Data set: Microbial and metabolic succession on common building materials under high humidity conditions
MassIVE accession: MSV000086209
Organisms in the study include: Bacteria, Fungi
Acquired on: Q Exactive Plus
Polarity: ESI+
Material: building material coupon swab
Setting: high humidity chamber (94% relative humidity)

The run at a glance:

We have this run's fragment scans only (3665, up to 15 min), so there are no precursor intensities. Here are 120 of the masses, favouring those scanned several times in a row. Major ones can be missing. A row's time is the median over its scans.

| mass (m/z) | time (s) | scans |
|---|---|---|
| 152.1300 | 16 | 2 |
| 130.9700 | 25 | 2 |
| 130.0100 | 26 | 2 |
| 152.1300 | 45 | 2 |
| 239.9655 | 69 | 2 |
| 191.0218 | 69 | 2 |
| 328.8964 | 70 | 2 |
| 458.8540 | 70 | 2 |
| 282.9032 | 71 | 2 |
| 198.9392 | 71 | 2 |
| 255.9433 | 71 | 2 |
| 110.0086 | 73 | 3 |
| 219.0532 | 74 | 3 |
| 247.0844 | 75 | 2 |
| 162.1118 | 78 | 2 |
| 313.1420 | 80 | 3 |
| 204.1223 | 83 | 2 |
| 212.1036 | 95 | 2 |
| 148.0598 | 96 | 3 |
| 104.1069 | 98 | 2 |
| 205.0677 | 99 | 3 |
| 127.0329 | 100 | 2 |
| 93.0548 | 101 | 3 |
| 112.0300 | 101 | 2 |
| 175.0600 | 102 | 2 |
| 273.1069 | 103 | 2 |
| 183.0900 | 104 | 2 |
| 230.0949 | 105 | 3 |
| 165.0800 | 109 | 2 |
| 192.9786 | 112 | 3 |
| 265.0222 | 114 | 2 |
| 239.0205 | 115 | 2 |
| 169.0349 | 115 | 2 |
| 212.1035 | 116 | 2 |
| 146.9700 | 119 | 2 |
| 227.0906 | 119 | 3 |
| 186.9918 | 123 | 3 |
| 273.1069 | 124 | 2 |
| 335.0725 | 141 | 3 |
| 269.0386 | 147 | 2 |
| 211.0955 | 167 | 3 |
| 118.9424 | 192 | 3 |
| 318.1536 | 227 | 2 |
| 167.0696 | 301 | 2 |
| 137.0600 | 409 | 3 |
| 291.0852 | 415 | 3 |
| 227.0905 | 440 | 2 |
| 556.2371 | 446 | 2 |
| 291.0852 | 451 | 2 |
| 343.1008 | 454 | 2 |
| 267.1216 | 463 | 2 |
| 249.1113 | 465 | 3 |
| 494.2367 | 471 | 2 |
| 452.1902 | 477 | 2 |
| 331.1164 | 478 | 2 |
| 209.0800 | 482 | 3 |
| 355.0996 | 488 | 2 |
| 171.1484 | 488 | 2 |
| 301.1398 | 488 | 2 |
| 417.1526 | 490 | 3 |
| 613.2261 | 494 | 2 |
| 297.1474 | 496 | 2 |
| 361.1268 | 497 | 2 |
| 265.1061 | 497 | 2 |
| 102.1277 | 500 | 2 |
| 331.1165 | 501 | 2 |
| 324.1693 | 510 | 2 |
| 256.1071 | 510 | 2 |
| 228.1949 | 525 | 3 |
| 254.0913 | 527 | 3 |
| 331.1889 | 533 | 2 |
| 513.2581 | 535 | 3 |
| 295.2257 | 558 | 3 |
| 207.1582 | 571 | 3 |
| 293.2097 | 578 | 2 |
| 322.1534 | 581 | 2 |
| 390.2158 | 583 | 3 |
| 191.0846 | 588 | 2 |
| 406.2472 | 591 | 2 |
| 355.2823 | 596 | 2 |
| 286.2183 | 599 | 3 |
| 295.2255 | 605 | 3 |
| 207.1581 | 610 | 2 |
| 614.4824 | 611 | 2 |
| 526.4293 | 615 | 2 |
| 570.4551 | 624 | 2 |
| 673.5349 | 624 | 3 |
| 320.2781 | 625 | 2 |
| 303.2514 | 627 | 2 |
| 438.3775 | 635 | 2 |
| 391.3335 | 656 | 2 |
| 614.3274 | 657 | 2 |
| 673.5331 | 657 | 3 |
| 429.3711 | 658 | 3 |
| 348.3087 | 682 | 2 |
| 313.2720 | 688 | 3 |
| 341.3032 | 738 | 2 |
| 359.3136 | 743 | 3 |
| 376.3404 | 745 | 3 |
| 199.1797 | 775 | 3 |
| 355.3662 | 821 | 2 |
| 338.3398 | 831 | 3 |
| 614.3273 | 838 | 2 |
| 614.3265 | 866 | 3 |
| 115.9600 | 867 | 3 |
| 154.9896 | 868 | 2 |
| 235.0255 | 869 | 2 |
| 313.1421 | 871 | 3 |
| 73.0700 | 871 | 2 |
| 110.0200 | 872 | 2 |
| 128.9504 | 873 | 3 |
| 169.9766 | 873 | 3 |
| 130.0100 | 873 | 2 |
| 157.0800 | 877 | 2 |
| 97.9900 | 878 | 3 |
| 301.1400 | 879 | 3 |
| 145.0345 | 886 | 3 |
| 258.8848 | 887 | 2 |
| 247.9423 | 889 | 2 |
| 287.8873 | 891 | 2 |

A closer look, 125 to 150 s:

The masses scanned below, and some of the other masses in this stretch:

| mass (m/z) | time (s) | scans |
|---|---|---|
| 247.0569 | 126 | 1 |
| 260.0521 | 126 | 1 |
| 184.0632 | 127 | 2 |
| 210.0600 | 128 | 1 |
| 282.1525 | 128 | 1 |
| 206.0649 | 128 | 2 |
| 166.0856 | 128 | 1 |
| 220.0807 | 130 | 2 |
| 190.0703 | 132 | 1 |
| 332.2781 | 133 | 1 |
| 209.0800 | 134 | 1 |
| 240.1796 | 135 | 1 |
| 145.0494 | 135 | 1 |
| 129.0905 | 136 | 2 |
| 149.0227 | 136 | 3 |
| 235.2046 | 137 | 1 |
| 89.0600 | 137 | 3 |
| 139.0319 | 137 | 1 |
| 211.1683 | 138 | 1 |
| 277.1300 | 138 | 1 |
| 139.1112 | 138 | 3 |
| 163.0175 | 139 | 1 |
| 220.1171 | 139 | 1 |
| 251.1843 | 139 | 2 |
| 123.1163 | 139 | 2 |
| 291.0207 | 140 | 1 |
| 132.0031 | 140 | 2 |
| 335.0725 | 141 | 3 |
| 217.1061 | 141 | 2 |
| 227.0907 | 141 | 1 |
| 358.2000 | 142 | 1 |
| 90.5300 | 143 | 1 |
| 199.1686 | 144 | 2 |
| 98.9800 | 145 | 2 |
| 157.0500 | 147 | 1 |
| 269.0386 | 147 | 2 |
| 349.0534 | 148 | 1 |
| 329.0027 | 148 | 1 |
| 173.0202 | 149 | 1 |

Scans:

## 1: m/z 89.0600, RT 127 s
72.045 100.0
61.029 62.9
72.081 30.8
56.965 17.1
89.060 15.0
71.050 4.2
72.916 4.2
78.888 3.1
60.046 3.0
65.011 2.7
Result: The ion is C4H9O2+. A better scan would help confirm this. Much of the strong signal is not assigned to this ion.

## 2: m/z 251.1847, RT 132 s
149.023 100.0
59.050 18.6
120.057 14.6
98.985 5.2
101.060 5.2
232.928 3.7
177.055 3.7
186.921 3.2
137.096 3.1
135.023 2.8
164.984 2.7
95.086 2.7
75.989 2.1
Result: Fragments with one fitting formula: 59.050 C3H7O+.

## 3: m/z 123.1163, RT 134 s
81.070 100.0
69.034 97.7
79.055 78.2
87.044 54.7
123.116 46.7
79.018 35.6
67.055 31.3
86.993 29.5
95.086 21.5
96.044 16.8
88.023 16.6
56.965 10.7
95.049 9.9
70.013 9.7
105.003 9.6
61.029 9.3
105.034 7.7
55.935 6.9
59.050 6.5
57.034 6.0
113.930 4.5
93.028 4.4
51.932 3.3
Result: The ion is C9H15+. A better scan would help confirm this.

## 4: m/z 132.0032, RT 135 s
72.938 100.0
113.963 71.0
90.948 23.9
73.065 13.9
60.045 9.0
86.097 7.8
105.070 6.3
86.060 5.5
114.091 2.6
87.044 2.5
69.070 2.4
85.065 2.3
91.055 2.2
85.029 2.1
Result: No confident match or formula.

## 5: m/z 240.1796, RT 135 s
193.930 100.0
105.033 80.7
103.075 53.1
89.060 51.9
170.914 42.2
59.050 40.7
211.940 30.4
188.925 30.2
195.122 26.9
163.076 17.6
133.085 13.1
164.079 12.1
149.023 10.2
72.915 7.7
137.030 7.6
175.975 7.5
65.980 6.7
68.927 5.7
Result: The ion is C10H26NO5+. Much of the strong signal is not assigned to this ion.

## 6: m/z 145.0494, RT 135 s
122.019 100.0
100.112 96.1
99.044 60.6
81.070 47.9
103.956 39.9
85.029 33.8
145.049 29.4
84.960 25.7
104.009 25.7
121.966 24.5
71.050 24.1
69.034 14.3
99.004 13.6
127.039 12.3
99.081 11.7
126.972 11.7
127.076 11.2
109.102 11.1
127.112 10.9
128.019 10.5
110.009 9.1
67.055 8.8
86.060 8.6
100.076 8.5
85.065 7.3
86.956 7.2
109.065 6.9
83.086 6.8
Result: The ion is C6H9O4+. Much of the strong signal is not assigned to this ion.

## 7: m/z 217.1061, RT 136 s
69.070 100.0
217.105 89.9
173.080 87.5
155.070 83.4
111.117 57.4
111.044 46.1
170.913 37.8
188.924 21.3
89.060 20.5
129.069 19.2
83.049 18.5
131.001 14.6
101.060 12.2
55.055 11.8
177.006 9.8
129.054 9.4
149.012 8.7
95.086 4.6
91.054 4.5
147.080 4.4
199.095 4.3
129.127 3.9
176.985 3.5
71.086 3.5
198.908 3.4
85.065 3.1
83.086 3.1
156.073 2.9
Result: Ion C10H17O5+, likely [M+H]+ of C10H16O5; structure open.
Assigned peaks:
217.105: C10H17O5+ precursor
199.095: C10H15O4+
173.080: C8H13O4+
155.070: C8H11O3+
129.054: C6H9O3+
111.117: C8H15+
111.044: C6H7O2+
101.060: C5H9O2+
95.086: C7H11+
91.054: C7H7+
89.060: C4H9O2+
83.049: C5H7O+
69.070: C5H9+
55.055: C4H7+

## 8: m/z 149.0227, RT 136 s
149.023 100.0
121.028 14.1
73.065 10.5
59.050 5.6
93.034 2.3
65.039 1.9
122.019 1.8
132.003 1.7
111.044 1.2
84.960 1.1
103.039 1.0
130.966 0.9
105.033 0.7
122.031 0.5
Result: The ion is C8H5O3+. A better scan would help confirm this.

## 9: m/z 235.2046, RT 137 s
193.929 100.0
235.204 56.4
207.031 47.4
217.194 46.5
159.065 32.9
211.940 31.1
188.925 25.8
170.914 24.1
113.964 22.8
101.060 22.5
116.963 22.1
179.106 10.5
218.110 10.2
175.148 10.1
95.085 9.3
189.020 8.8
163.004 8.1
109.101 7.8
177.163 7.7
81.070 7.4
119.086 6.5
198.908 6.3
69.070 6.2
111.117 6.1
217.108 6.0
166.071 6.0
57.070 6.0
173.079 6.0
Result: Tentative composition C16H27O+. A better scan would help confirm this. Much of the strong signal is not assigned to this ion.

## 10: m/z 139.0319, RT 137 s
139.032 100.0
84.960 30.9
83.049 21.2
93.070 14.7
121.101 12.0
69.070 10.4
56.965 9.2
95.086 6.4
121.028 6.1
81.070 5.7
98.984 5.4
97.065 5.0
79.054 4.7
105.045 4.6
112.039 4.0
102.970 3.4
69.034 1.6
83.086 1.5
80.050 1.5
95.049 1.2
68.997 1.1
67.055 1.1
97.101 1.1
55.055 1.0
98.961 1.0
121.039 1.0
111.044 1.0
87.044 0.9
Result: Neutral losses: H2S to 105.045. Fragments with one fitting formula: 105.045 C6H5N2+, 79.054 C6H7+.

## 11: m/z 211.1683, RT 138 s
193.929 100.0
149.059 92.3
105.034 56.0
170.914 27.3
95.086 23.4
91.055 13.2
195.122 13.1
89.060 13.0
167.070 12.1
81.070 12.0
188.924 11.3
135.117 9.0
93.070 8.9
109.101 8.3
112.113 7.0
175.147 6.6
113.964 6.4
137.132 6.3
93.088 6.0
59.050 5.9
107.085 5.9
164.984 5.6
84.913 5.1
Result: Ion C13H23O2+, likely [M+H]+ of C13H22O2; structure open. Much of the strong signal is not assigned to this ion.

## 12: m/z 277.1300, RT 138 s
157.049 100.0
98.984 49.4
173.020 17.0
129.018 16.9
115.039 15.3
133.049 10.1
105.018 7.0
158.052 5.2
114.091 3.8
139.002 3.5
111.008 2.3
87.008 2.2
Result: Fragments with one fitting formula: 115.039 C5H7O3+.

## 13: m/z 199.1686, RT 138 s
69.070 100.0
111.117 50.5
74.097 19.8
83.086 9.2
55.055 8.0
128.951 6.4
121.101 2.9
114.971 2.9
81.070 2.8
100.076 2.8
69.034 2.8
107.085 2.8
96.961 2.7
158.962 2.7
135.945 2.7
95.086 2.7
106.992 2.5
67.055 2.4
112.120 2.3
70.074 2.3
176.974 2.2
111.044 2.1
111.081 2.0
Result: Ion C12H23O2+, likely [M+H]+ of C12H22O2; structure open.
Assigned peaks:
111.117: C8H15+
83.086: C6H11+
69.070: C5H9+
55.055: C4H7+

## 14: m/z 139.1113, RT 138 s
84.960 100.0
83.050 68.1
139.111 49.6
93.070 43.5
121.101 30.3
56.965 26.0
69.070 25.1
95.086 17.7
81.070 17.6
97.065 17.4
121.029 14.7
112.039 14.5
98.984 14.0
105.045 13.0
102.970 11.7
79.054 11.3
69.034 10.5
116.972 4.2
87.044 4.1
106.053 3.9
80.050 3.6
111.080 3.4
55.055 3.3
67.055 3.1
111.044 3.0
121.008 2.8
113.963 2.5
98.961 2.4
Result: The ion is C9H15O+.
Assigned peaks:
139.111: C9H15O+ precursor
121.101: C9H13+
97.065: C6H9O+
95.086: C7H11+
93.070: C7H9+
83.050: C5H7O+
81.070: C6H9+
79.054: C6H7+
69.070: C5H9+
69.034: C4H5O+
Possible structures for C9H14O [M+H]+ (probability):
Trans,cis-2,6-Nonadienal, CCC=CCCC=CC=O (14%)
7-methyloct-6-en-1-yn-3-ol, C#CC(O)CCC=C(C)C (5%)
CC(C)C1C=CC(=O)CC1 (5%)
not listed (76%)

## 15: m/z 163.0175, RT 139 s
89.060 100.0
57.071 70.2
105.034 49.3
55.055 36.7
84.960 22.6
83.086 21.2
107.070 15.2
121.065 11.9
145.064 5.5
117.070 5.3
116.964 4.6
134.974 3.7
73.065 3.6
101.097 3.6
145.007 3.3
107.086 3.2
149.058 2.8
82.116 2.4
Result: Fragments with one fitting formula: 55.055 C4H7+.

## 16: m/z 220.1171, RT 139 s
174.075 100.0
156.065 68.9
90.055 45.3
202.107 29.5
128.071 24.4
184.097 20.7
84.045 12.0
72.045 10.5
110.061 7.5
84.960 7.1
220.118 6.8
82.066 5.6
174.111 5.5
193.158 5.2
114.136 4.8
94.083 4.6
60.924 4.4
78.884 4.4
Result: Likely pantothenic acid, CC(C)(CO)C(O)C(=O)NCCC(=O)O (C9H17NO5, [M+H]+).
Assigned peaks:
220.118: C9H18NO5+ precursor
202.107: C9H16NO4+
184.097: C9H14NO3+
174.075: C7H12NO4+
156.065: C7H10NO3+
128.071: C6H10NO2+
110.061: C6H8NO+
90.055: C3H8NO2+
84.045: C4H6NO+
82.066: C5H8N+
72.045: C3H6NO+
Possible structures for C9H17NO5 [M+H]+ (probability):
pantothenic acid, CC(C)(CO)C(O)C(=O)NCCC(=O)O (70%)
not listed (30%)

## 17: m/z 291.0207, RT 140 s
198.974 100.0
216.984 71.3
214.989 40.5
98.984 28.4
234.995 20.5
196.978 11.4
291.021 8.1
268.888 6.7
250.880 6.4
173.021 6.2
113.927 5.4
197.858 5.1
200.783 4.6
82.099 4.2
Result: Tentative composition C14H9FO4P+.

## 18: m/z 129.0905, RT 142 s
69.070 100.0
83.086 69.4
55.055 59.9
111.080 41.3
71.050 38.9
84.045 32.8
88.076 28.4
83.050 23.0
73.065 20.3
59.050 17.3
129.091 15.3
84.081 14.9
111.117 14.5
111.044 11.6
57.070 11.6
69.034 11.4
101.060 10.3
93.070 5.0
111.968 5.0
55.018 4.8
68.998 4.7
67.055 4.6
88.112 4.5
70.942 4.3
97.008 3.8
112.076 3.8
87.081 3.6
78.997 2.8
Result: Neutral losses: H2O to 111.080, CH2O2 to 83.086, C2H6O to 83.050, C2H4O2 to 69.070. Fragments with one fitting formula: 88.076 C4H10NO+, 84.081 C5H10N+, 84.045 C4H6NO+, 83.086 C6H11+, 83.050 C5H7O+, 73.065 C4H9O+, 71.050 C4H7O+, 69.070 C5H9+, 69.034 C4H5O+, 59.050 C3H7O+, 57.070 C4H9+, 55.055 C4H7+. Possible markers: 84.045 (glutamate or glutamine fragment).

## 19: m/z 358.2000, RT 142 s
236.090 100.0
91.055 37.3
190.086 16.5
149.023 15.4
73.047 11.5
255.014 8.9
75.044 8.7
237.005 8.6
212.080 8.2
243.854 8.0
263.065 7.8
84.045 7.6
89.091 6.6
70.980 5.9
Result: Tentative composition C21H28NO4+.
Assigned peaks:
236.090: C12H14NO4+
190.086: C11H12NO2+
149.023: C8H5O3+
91.055: C7H7+
84.045: C4H6NO+
75.044: C3H7O2+

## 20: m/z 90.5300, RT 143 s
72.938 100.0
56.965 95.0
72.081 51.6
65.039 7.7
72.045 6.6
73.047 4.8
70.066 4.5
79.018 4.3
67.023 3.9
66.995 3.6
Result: Unknown.

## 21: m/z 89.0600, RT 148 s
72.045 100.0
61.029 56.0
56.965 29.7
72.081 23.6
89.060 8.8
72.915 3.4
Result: The ion is C4H9O2+. A better scan would help confirm this. Much of the strong signal is not assigned to this ion.

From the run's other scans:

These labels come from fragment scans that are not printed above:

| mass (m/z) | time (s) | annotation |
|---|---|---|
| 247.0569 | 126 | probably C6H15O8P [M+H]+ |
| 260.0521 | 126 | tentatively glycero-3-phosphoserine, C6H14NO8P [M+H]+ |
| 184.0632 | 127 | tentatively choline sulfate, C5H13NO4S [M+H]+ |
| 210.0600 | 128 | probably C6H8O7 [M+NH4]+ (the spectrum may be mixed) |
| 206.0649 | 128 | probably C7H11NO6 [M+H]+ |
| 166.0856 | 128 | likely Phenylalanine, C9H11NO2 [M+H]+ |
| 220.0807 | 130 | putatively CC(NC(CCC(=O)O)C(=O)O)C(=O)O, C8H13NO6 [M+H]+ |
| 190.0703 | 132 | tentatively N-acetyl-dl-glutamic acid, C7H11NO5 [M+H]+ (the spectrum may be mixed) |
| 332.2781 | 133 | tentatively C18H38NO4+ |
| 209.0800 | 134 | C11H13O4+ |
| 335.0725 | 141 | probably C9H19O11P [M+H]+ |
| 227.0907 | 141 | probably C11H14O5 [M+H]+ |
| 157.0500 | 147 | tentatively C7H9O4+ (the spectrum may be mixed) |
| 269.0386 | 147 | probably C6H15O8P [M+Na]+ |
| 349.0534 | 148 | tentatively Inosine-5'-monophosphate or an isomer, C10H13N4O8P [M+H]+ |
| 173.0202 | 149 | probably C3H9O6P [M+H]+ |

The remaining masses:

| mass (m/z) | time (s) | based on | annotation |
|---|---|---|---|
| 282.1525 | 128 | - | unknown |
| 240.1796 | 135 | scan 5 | probably C10H26NO5+ (the spectrum may be mixed) |
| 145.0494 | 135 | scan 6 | probably C6H9O4+ (the spectrum may be mixed) |
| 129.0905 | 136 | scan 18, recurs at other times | unknown (perhaps background, or a peak's tail) |
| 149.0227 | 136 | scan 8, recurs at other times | probably C8H5O3+ (perhaps background, or a peak's tail) |
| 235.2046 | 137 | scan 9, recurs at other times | tentatively C16H27O+ (the spectrum may be mixed) (perhaps background, or a peak's tail) |
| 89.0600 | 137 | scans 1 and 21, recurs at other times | probably C4H9O2+ (the spectrum may be mixed) (perhaps background, or a peak's tail) |
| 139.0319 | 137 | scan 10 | unknown |
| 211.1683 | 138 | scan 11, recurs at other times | probably C13H22O2 [M+H]+ (the spectrum may be mixed) (perhaps background, or a peak's tail) |
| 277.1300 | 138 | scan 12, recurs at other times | unknown (perhaps background, or a peak's tail) |
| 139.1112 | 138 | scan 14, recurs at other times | C9H15O+ (perhaps background, or a peak's tail) |
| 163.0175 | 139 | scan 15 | unknown |
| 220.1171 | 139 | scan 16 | likely pantothenic acid, C9H17NO5 [M+H]+ |
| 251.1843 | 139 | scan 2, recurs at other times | unknown (perhaps background, or a peak's tail) |
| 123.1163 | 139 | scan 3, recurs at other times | probably C9H15+ (perhaps background, or a peak's tail) |
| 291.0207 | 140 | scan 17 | tentatively C14H9FO4P+ |
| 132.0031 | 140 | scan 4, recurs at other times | unknown (perhaps background, or a peak's tail) |
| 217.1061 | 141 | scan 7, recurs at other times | probably C10H16O5 [M+H]+ (perhaps background, or a peak's tail) |
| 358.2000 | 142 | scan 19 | tentatively C21H28NO4+ |
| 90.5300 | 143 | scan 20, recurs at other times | unknown (perhaps background, or a peak's tail) |
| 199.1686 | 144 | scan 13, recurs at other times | probably C12H22O2 [M+H]+ (perhaps background, or a peak's tail) |
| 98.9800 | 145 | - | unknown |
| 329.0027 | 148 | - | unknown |